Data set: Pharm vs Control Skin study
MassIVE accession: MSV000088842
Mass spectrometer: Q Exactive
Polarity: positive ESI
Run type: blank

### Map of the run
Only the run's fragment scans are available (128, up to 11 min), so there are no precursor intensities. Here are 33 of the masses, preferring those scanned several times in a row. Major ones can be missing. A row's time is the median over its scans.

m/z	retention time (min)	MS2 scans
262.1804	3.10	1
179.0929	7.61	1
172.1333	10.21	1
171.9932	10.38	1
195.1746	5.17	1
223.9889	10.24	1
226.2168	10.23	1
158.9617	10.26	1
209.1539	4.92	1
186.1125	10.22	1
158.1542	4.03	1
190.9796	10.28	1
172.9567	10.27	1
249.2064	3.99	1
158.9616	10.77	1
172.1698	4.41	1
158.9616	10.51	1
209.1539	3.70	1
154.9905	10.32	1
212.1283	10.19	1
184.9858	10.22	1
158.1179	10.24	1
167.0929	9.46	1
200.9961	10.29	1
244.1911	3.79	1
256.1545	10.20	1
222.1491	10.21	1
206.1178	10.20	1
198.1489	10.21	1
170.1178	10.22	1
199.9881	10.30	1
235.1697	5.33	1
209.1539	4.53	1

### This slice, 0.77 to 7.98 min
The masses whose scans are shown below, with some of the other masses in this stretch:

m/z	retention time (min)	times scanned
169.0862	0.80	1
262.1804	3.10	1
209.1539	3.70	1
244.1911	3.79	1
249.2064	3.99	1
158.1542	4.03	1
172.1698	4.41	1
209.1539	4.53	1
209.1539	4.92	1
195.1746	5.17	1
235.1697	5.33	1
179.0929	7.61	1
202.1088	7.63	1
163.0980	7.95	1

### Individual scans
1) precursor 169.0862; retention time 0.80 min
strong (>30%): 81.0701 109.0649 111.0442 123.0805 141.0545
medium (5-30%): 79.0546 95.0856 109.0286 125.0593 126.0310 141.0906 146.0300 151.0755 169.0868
C9H13O3+; most likely C9H12O3 as [M+H]+. No structure assigned. (p = 0.79).
Possible structures for C9H12O3 [M+H]+ (probability): 3-methyl-2-(3-oxobutyl)-2H-furan-5-one, CC(=O)CCC1OC(=O)C=C1C: 24%; CC(=O)CCC1=C(C)COC1=O (in silico): 8%; 3,5-dimethyl-5-(2-oxopropyl)furan-2-one, CC(=O)CC1(C)C=C(C)C(=O)O1: 5%; 2-(3-oxobutyl)cyclopentane-1,3-dione, CC(=O)CCC1C(=O)CCC1=O: 3%; none of these: 60%
Peaks: 169.0868 C9H13O3+ (precursor); 151.0755 C9H11O2+ (H2O lost); 141.0906 C8H13O2+ (CO lost); 141.0545 C7H9O3+ (C2H4 lost); 126.0310 C6H6O3+•; 125.0593 C7H9O2+ (C2H4O lost); 111.0442 C6H7O2+ (C3H6O lost); 109.0649 C7H9O+ (C2H4O2 lost); 109.0286 C6H5O2+ (C3H8O lost); 95.0856 C7H11+ (C2H2O3 lost); 81.0701 C6H9+ (C3H4O3 lost); 79.0546 C6H7+ (C3H6O3 lost)

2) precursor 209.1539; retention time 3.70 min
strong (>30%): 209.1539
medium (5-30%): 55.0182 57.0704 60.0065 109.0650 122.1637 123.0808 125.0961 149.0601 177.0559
Composition C13H21O2+; not identified further. (p = 0.93).
Peaks: 209.1539 C13H21O2+ (precursor); 125.0961 C8H13O+ (C5H8O lost); 109.0650 C7H9O+ (C6H12O lost); 57.0704 C4H9+ (C9H12O2 lost); 55.0182 C3H3O+ (C10H18O lost)

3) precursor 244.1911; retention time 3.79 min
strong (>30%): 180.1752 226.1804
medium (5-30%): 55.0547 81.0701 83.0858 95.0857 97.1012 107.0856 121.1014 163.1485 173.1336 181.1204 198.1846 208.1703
C13H26NO3+; most likely C13H25NO3 as [M+H]+. No structure assigned. (p = 0.96).
Possible structures for C13H25NO3 [M+H]+ (probability): 13-amino-13-oxotridecanoic acid, NC(=O)CCCCCCCCCCCC(=O)O (in silico): 21%; none of these: 79%
Peaks: 226.1804 C13H24NO2+ (H2O lost); 208.1703 C13H22NO+ (2 H2O lost); 198.1846 C12H24NO+ (CH2O2 lost); 180.1752 C12H22N+ (CH2O2 + H2O lost); 173.1336 C13H17+; 163.1485 C12H19+; 121.1014 C9H13+; 107.0856 C8H11+; 97.1012 C7H13+ (C6H13NO3 lost); 95.0857 C7H11+ (C6H15NO3 lost); 83.0858 C6H11+ (C7H15NO3 lost); 81.0701 C6H9+ (C7H17NO3 lost); 55.0547 C4H7+ (C9H19NO3 lost)

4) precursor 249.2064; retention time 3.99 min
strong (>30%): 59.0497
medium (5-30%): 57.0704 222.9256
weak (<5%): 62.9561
C13H29O4+; most likely C13H28O4 as [M+H]+. No structure assigned. (p = 0.93).
Peaks: 59.0497 C3H7O+ (C10H22O3 lost); 57.0704 C4H9+ (C9H20O4 lost)

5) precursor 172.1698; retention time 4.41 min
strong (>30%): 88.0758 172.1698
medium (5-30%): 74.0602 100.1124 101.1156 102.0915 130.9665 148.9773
C10H22NO+; most likely C10H21NO as [M+H]+. No structure assigned. (p = 0.94).
Possible structures for C10H21NO [M+H]+ (probability): Decanamide, CCCCCCCCCC(N)=O: 12%; N,N-Dimethyloctanamide, CCCCCCCC(=O)N(C)C: 7%; none of these: 81%
Peaks: 172.1698 C10H22NO+ (precursor); 102.0915 C5H12NO+ (C5H10 lost); 100.1124 C6H14N+ (C4H8O lost); 88.0758 C4H10NO+ (C6H12 lost); 74.0602 C3H8NO+ (C7H14 lost)

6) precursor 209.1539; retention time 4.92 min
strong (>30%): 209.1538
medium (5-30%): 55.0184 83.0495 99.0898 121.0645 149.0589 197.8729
Composition C13H21O2+; not identified further. (p = 0.95).
Possible structures for C13H20O2 [M+H]+ (probability): 6-(4-methoxyphenyl)hexan-1-ol, COc1ccc(CCCCCCO)cc1: 14%; 5-(4-methoxyphenyl)-3-methylpentan-2-ol, COc1ccc(CCC(C)C(C)O)cc1: 3%; none of these: 83%
Peaks: 209.1538 C13H21O2+ (precursor); 121.0645 C8H9O+ (C5H12O lost); 83.0495 C5H7O+ (C8H14O lost); 55.0184 C3H3O+ (C10H18O lost)

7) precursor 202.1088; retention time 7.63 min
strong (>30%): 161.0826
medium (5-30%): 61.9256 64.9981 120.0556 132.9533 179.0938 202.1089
Composition C10H12N5+; not identified further. (p = 1.00).
Peaks: 202.1089 C10H12N5+ (precursor); 161.0826 C8H9N4+ (C2H3N lost); 120.0556 C6H6N3+ (C4H6N2 lost)

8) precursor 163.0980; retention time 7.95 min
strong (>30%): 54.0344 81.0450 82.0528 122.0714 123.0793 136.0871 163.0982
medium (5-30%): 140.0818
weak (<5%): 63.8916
Composition C8H11N4+; not identified further. (p = 1.00).
Peaks: 163.0982 C8H11N4+ (precursor); 136.0871 C7H10N3+ (HCN lost); 122.0714 C6H8N3+ (C2H3N lost); 81.0450 C4H5N2+ (C4H6N2 lost); 54.0344 C3H4N+ (C5H7N3 lost)

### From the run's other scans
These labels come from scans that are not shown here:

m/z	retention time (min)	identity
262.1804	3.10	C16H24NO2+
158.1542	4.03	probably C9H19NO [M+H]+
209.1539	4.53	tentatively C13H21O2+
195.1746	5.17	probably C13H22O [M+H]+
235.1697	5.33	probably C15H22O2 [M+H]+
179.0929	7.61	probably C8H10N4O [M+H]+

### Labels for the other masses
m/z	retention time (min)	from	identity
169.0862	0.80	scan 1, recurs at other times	probably C9H12O3 [M+H]+ (perhaps background, or a peak's tail)
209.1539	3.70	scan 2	C13H21O2+
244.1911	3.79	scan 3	probably C13H25NO3 [M+H]+
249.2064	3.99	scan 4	probably C13H28O4 [M+H]+
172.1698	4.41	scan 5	probably C10H21NO [M+H]+
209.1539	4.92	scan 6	C13H21O2+
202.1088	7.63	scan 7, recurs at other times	C10H12N5+ (perhaps background, or a peak's tail)
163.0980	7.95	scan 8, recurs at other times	C8H11N4+ (perhaps background, or a peak's tail)